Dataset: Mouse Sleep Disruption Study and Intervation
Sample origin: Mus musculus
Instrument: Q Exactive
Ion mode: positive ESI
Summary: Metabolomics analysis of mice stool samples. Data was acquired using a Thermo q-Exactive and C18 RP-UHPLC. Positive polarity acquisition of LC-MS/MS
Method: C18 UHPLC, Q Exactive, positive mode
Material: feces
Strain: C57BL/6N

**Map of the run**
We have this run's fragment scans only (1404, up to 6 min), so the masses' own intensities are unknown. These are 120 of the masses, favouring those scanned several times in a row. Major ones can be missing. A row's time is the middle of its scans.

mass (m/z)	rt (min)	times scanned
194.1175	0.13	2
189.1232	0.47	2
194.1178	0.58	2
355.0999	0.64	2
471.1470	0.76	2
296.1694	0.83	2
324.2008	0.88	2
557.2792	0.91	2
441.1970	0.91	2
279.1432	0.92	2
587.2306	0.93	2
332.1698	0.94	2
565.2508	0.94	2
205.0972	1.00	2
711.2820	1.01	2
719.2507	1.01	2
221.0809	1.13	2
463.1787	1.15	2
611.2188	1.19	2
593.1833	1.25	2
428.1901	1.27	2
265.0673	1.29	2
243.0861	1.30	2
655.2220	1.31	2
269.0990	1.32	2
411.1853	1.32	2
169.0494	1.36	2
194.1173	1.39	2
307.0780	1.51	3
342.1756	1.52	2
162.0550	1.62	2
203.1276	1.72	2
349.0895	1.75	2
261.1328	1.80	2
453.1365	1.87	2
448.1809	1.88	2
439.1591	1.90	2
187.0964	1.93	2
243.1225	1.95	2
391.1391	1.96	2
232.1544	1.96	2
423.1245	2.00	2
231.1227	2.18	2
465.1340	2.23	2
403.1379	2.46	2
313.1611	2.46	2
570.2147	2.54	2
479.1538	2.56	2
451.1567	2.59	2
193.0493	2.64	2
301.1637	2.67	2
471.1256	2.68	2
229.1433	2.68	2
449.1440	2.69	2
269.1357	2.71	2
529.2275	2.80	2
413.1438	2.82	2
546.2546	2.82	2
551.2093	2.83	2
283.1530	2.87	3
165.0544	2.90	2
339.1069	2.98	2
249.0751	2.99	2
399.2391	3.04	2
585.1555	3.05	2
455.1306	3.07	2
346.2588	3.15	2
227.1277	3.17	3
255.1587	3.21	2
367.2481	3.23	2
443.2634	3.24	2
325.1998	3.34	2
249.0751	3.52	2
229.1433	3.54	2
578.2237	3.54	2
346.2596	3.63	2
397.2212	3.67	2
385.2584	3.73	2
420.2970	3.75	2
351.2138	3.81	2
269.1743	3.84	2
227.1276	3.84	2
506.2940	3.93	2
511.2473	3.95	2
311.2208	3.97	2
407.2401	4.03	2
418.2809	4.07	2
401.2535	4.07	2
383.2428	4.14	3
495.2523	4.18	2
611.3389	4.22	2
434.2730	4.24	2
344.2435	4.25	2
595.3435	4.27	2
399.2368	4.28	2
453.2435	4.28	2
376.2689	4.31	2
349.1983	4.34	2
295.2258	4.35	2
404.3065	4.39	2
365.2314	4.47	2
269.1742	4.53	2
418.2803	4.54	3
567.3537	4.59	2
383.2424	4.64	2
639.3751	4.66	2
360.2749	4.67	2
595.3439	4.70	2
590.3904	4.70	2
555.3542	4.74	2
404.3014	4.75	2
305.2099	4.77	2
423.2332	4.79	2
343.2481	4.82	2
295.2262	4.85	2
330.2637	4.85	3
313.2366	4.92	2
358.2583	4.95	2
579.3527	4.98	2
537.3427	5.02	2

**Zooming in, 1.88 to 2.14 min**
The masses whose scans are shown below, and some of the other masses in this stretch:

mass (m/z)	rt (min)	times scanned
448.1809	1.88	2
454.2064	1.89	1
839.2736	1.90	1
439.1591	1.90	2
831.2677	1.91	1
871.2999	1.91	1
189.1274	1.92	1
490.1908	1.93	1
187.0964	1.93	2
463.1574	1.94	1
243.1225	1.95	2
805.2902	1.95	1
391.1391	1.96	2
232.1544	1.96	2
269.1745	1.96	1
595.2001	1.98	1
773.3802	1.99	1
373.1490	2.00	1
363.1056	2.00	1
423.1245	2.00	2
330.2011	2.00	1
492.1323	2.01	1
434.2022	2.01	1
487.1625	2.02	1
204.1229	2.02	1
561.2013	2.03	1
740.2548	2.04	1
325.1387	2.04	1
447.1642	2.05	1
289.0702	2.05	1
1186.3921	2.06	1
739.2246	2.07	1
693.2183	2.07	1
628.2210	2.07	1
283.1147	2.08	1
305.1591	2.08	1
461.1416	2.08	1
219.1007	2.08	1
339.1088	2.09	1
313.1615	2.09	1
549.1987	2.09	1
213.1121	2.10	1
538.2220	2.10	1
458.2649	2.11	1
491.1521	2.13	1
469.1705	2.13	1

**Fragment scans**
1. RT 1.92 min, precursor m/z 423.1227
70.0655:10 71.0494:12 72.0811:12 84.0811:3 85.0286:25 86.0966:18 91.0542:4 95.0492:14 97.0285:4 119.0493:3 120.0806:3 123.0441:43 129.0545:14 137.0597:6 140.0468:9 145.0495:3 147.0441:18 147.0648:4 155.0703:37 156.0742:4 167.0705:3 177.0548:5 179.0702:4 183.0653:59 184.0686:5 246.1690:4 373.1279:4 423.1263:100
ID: By mass alone: 120.0806 C8H10N+, 97.0285 C5H5O2+, 95.0492 C6H7O+, 91.0542 C7H7+, 86.0966 C5H12N+, 85.0286 C4H5O2+, 84.0811 C5H10N+, 72.0811 C4H10N+, 71.0494 C4H7O+, 70.0655 C4H8N+. Commonly read as 86.0966 (leucine or isoleucine immonium), 70.0655 (proline immonium), though other structures fit. Ranked ion formulas (unconfirmed): C15H23N2O12+, score 0.22.

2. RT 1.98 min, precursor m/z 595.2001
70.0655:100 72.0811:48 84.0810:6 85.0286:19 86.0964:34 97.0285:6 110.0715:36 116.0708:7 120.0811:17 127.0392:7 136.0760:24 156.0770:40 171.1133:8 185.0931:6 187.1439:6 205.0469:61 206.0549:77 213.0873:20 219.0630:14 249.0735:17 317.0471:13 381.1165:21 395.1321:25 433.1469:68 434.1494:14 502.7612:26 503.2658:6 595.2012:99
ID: Losses from the precursor: C6H10O5 to 433.1469. By mass alone: 136.0760 C8H10NO+, 127.0392 C6H7O3+, 120.0811 C8H10N+, 116.0708 C5H10NO2+, 97.0285 C5H5O2+, 86.0964 C5H12N+, 85.0286 C4H5O2+, 84.0810 C5H10N+, 72.0811 C4H10N+, 70.0655 C4H8N+. Commonly read as 136.0760 (tyrosine immonium), 120.0811 (phenylalanine immonium), 86.0964 (leucine or isoleucine immonium), though other structures fit.

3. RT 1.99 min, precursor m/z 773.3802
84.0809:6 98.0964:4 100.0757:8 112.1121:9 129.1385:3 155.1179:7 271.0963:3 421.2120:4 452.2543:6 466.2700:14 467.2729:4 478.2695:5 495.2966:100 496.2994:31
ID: By mass alone: 112.1121 C7H14N+, 84.0809 C5H10N+.

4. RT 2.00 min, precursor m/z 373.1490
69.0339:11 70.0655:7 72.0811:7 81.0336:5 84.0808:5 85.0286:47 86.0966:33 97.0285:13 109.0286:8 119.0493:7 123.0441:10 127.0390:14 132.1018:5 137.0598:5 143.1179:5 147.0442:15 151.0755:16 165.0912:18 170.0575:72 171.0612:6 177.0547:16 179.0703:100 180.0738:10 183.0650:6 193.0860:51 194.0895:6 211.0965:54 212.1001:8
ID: Losses from the precursor: C6H10O5 to 211.0965, C6H12O6 to 193.0860. By mass alone: 109.0286 C6H5O2+, 97.0285 C5H5O2+, 86.0966 C5H12N+, 85.0286 C4H5O2+, 72.0811 C4H10N+, 70.0655 C4H8N+, 69.0339 C4H5O+. Commonly read as 86.0966 (leucine or isoleucine immonium), though other structures fit.

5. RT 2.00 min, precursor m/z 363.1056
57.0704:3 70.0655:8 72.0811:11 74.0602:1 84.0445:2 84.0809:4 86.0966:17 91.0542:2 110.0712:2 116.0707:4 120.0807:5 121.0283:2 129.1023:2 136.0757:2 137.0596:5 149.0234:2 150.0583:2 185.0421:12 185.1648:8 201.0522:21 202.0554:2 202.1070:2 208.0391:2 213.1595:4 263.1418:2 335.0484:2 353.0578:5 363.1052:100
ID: Losses from the precursor: C6H10O5 to 201.0522. By mass alone: 129.1023 C6H13N2O+, 120.0807 C8H10N+, 116.0707 C5H10NO2+, 91.0542 C7H7+, 86.0966 C5H12N+, 84.0809 C5H10N+, 84.0445 C4H6NO+, 72.0811 C4H10N+, 70.0655 C4H8N+, 57.0704 C4H9+. Commonly read as 120.0807 (phenylalanine immonium), 86.0966 (leucine or isoleucine immonium), 84.0809 (lysine or pipecolate immonium), though other structures fit. Ranked ion formulas (unconfirmed): C12H20N4O7P+, score 0.09.

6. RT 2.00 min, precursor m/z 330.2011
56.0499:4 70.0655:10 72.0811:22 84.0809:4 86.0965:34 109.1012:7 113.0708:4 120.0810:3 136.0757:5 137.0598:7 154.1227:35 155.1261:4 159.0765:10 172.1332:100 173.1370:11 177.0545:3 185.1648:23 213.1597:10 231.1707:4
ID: Ranked ion formulas (unconfirmed): C15H28N3O5+, score 0.68. The first would be C15H27N3O5 as [M+H]+. Under C15H28N3O5+: assigned product ions: 213.1597 C11H21N2O2+, 185.1648 C10H21N2O+, 172.1332 C9H18NO2+, 159.0765 C6H11N2O3+, 154.1227 C9H16NO+, 137.0598 C8H9O2+, 136.0757 C8H10NO+, 113.0708 C5H9N2O+, 109.1012 C8H13+, 86.0965 C5H12N+, 72.0811 C4H10N+, 70.0655 C4H8N+.

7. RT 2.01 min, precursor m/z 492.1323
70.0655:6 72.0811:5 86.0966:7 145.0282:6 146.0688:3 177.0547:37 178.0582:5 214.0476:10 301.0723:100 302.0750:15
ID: By mass alone: 86.0966 C5H12N+, 72.0811 C4H10N+, 70.0655 C4H8N+.

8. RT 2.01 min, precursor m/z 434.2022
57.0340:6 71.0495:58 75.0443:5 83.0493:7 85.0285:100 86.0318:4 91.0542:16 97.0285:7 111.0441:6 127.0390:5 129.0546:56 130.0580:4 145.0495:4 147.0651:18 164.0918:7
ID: C19H32NO10+; most likely C19H28O10 as [M+NH4]+. No structure assigned. Class: Organooxygen compounds.
Possible structures for C19H28O10 [M+NH4]+ (probability): 0.15 hydrangeifolin I, CC1OC(OCC2OC(OCc3ccccc3)C(O)C(O)C2O)C(O)C(O)C1O; 0.12 CC1OC(OC2C(OCc3ccccc3)OC(CO)C(O)C2O)C(O)C(O)C1O; 0.73 not listed
Annotated peaks: 57.0340 = C3H5O+; 71.0495 = C4H7O+; 75.0443 = C3H7O2+; 83.0493 = C5H7O+; 85.0285 = C4H5O2+; 91.0542 = C7H7+; 97.0285 = C5H5O2+; 111.0441 = C6H7O2+; 127.0390 = C6H7O3+; 129.0546 = C6H9O3+; 147.0651 = C6H11O4+; 164.0918 = C6H14NO4+

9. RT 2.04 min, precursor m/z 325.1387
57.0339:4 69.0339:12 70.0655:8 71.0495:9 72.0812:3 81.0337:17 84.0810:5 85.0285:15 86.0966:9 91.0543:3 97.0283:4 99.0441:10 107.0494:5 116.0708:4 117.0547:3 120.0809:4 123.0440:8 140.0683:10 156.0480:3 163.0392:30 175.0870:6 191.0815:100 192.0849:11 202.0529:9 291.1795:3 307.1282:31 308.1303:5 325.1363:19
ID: Likely Quinoxalinedione + 2Methyl +, Cc1cc2[nH]c(=O)c(=O)n(CC(O)C(O)C(O)CO)c2cc1C (C15H20N2O6, [M+H]+). Class: Diazanaphthalenes.
Possible structures for C15H20N2O6 [M+H]+ (probability): 0.72 Quinoxalinedione + 2Methyl +, Cc1cc2[nH]c(=O)c(=O)n(CC(O)C(O)C(O)CO)c2cc1C; 0.28 not listed
Annotated peaks: 57.0339 = C3H5O+; 69.0339 = C4H5O+; 70.0655 = C4H8N+; 71.0495 = C4H7O+; 81.0337 = C5H5O+; 84.0810 = C5H10N+; 85.0285 = C4H5O2+; 86.0966 = C5H12N+; 99.0441 = C5H7O2+; 107.0494 = C7H7O+; 116.0708 = C5H10NO2+; 120.0809 = C8H10N+; 123.0440 = C7H7O2+; 163.0392 = C9H7O3+; 175.0870 = C10H11N2O+; 191.0815 = C10H11N2O2+; 307.1282 = C15H19N2O5+ loss of H2O; 325.1363 = C15H21N2O6+ precursor

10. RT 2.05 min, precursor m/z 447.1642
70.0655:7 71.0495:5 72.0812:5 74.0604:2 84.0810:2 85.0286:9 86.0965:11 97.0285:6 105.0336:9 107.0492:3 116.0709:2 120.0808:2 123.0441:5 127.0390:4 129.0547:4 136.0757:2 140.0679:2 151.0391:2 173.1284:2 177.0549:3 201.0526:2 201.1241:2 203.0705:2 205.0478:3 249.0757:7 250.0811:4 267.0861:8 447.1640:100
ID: By mass alone: 129.0547 C6H9O3+, 127.0390 C6H7O3+, 120.0808 C8H10N+, 116.0709 C5H10NO2+, 107.0492 C7H7O+, 97.0285 C5H5O2+, 86.0965 C5H12N+, 85.0286 C4H5O2+, 84.0810 C5H10N+, 74.0604 C3H8NO+, 72.0812 C4H10N+, 71.0495 C4H7O+, 70.0655 C4H8N+. Commonly read as 120.0808 (phenylalanine immonium), 86.0965 (leucine or isoleucine immonium), 84.0810 (lysine or pipecolate immonium), though other structures fit. Ranked ion formulas (unconfirmed): C22H24N4NaO5+, score 0.11.

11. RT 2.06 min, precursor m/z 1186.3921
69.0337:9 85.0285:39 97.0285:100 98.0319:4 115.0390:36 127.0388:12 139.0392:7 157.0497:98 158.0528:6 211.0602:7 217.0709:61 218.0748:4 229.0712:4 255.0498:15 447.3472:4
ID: By mass alone: 139.0392 C7H7O3+, 115.0390 C5H7O3+, 97.0285 C5H5O2+, 85.0285 C4H5O2+, 69.0337 C4H5O+.

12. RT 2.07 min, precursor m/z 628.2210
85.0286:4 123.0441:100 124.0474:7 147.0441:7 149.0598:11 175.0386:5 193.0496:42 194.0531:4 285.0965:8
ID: Tentative composition C28H38NO15+.
Annotated peaks: 123.0441 = C7H7O2+; 147.0441 = C9H7O2+; 149.0598 = C9H9O2+; 175.0386 = C10H7O3+; 193.0496 = C10H9O4+; 285.0965 = C13H17O7+

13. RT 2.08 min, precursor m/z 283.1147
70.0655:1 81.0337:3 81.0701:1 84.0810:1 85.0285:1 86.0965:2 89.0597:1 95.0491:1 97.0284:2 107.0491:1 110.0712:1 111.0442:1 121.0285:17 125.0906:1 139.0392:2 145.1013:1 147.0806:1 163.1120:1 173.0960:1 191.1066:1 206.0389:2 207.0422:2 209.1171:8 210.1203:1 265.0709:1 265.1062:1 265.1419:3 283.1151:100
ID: By mass alone: 145.1013 C11H13+, 111.0442 C6H7O2+, 110.0712 C5H8N3+, 89.0597 C4H9O2+, 86.0965 C5H12N+, 85.0285 C4H5O2+, 84.0810 C5H10N+, 81.0701 C6H9+, 81.0337 C5H5O+, 70.0655 C4H8N+.

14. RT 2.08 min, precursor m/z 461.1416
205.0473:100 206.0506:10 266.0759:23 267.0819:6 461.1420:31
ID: C21H26NaO10+; most likely C21H26O10 as [M+Na]+. No structure assigned.
Possible structures for C21H26O10 [M+Na]+ (probability): 0.23 COc1cc(C(=O)C(CO)Oc2c(OC)cc(C(O)C(O)CO)cc2OC)ccc1O (in silico); 0.77 not listed
Annotated peaks: 205.0473 = C9H10NaO4+; 266.0759 = C11H15NaO6+•; 461.1420 = C21H26NaO10+ precursor

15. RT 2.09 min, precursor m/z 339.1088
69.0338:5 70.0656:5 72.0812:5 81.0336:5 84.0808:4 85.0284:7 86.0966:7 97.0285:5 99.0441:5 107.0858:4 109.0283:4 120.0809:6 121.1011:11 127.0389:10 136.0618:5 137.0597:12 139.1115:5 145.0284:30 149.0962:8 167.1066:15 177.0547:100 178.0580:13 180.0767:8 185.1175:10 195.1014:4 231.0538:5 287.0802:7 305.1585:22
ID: By mass alone: 149.0962 C10H13O+, 121.1011 C9H13+, 120.0809 C8H10N+, 86.0966 C5H12N+, 85.0284 C4H5O2+, 81.0336 C5H5O+, 70.0656 C4H8N+.

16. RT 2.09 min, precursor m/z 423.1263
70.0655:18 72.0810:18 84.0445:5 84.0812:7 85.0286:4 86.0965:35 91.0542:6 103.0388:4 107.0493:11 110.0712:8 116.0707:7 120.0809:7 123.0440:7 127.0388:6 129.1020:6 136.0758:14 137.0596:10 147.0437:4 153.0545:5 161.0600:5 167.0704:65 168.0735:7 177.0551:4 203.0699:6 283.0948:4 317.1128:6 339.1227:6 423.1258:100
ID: By mass alone: 136.0758 C8H10NO+, 120.0809 C8H10N+, 116.0707 C5H10NO2+, 107.0493 C7H7O+, 103.0388 C4H7O3+, 91.0542 C7H7+, 86.0965 C5H12N+, 85.0286 C4H5O2+, 84.0812 C5H10N+, 84.0445 C4H6NO+, 72.0810 C4H10N+, 70.0655 C4H8N+. Commonly read as 136.0758 (tyrosine immonium), 86.0965 (leucine or isoleucine immonium), 70.0655 (proline immonium), though other structures fit.

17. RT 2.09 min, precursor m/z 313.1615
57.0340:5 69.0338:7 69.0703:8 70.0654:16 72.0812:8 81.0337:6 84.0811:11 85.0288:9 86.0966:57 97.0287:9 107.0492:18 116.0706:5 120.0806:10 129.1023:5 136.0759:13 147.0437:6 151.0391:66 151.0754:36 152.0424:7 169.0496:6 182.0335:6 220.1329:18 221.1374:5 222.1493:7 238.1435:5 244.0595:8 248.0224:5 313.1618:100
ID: By mass alone: 120.0806 C8H10N+, 116.0706 C5H10NO2+, 97.0287 C5H5O2+, 86.0966 C5H12N+, 85.0288 C4H5O2+, 84.0811 C5H10N+, 81.0337 C5H5O+, 72.0812 C4H10N+, 70.0654 C4H8N+, 69.0703 C5H9+, 69.0338 C4H5O+, 57.0340 C3H5O+. Commonly read as 120.0806 (phenylalanine immonium), 86.0966 (leucine or isoleucine immonium), 84.0811 (lysine or pipecolate immonium), though other structures fit.

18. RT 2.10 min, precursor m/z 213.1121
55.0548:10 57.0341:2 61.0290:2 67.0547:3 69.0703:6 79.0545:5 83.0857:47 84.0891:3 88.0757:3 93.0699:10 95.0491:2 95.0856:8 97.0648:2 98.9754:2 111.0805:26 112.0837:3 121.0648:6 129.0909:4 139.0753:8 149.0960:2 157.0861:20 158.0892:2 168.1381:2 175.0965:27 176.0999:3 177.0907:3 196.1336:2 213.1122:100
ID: Ion formula C11H17O4+; adduct and structure open.
Annotated peaks: 55.0548 = C4H7+; 57.0341 = C3H5O+; 67.0547 = C5H7+; 69.0703 = C5H9+; 79.0545 = C6H7+; 83.0857 = C6H11+; 93.0699 = C7H9+; 95.0856 = C7H11+; 97.0648 = C6H9O+; 111.0805 = C7H11O+; 121.0648 = C8H9O+ loss of C3H8O3; 129.0909 = C7H13O2+ loss of C4H4O2; 139.0753 = C8H11O2+ loss of C3H6O2; 149.0960 = C10H13O+ loss of CH2O2 + H2O; 157.0861 = C8H13O3+ loss of C3H4O; 175.0965 = C8H15O4+ loss of C3H2; 177.0907 = C11H13O2+ loss of 2 H2O; 213.1122 = C11H17O4+ precursor

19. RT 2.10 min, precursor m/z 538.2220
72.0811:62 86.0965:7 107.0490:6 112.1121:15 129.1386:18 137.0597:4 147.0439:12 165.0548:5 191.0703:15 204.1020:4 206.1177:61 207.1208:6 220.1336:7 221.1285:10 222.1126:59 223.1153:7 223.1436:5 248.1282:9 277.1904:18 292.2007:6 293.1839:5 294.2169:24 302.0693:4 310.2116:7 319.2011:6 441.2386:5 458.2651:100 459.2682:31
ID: C25H36N3O8S+; most likely C25H35N3O8S as [M+H]+. No structure assigned.
Annotated peaks: 72.0811 = C4H10N+; 86.0965 = C5H12N+; 107.0490 = C7H7O+; 112.1121 = C7H14N+; 129.1386 = C7H17N2+; 137.0597 = C8H9O2+; 147.0439 = C9H7O2+; 165.0548 = C9H9O3+; 191.0703 = C11H11O3+; 204.1020 = C12H14NO2+; 206.1177 = C12H16NO2+; 220.1336 = C13H18NO2+; 221.1285 = C12H17N2O2+; 222.1126 = C12H16NO3+; 223.1436 = C12H19N2O2+; 248.1282 = C14H18NO3+; 277.1904 = C16H25N2O2+; 292.2007 = C16H26N3O2+; 294.2169 = C16H28N3O2+; 302.0693 = C12H16NO6S+; 310.2116 = C16H28N3O3+; 319.2011 = C18H27N2O3+; 441.2386 = C25H33N2O5+ loss of H3NO3S; 458.2651 = C25H36N3O5+ loss of SO3

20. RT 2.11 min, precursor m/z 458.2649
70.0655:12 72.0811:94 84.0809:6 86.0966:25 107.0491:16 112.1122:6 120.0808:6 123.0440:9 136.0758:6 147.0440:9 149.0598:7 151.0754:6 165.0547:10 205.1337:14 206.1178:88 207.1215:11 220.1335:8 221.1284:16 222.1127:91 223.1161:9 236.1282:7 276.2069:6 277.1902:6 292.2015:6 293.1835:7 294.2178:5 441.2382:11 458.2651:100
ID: C25H36N3O5+; most likely C25H35N3O5 as [M+H]+. No structure assigned. Class: Phenols.
Possible structures for C25H35N3O5 [M+H]+ (probability): 0.10 NCCCCN(CCCNC(=O)CCc1ccc(O)cc1)C(=O)CCc1ccc(O)c(O)c1 (in silico); 0.06 NCCCCN(CCCNC(=O)CCc1ccc(O)c(O)c1)C(=O)CCc1ccc(O)cc1 (in silico); 0.84 not listed
Annotated peaks: 70.0655 = C4H8N+; 72.0811 = C4H10N+; 84.0809 = C5H10N+; 86.0966 = C5H12N+; 107.0491 = C7H7O+; 112.1122 = C7H14N+; 120.0808 = C8H10N+; 123.0440 = C7H7O2+; 136.0758 = C8H10NO+; 147.0440 = C9H7O2+; 149.0598 = C9H9O2+; 151.0754 = C9H11O2+; 165.0547 = C9H9O3+; 205.1337 = C12H17N2O+; 206.1178 = C12H16NO2+; 220.1335 = C13H18NO2+; 221.1284 = C12H17N2O2+; 222.1127 = C12H16NO3+; 236.1282 = C13H18NO3+; 276.2069 = C16H26N3O+; 277.1902 = C16H25N2O2+; 292.2015 = C16H26N3O2+; 294.2178 = C16H28N3O2+; 441.2382 = C25H33N2O5+ loss of NH3; 458.2651 = C25H36N3O5+ precursor

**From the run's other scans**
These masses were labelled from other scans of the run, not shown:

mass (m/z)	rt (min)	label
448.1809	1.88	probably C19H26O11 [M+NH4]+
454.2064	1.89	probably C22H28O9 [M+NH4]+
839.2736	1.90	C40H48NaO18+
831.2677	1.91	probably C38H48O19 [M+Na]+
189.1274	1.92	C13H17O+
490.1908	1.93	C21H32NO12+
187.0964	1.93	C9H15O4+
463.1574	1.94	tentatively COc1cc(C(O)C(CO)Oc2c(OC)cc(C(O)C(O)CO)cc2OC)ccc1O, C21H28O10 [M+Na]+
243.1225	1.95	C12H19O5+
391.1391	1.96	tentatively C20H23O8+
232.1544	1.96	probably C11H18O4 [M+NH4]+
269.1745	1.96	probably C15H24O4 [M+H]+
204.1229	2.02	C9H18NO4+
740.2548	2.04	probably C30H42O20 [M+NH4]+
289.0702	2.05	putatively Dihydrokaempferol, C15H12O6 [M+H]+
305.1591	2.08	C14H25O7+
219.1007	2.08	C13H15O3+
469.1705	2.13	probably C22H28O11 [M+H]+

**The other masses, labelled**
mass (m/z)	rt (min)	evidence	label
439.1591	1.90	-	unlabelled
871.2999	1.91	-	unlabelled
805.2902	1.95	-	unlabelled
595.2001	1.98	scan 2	unlabelled
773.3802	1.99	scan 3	unlabelled
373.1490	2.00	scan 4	unlabelled
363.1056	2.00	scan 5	unlabelled
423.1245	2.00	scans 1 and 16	unlabelled
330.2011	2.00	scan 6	unlabelled
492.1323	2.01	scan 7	unlabelled
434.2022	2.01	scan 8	probably C19H28O10 [M+NH4]+
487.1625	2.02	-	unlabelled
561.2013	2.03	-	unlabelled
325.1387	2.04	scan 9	likely Quinoxalinedione + 2Methyl +, C15H20N2O6 [M+H]+
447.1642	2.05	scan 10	unlabelled
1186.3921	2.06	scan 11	unlabelled
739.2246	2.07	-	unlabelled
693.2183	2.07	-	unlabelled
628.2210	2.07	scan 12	tentatively C28H38NO15+
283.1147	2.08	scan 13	unlabelled
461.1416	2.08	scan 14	probably C21H26O10 [M+Na]+
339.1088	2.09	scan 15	unlabelled
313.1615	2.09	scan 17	unlabelled
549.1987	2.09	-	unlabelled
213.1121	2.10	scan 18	C11H17O4+
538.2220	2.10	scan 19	probably C25H35N3O8S [M+H]+
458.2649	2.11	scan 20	probably C25H35N3O5 [M+H]+
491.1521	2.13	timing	probably [M+Na]+ of the molecule that gives 469.1705 (C22H28O11)

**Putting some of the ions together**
- At 2.13 min, 2 masses probably come from one molecule, C22H28O11: 469.1705 [M+H]+ and 491.1521 [M+Na]+.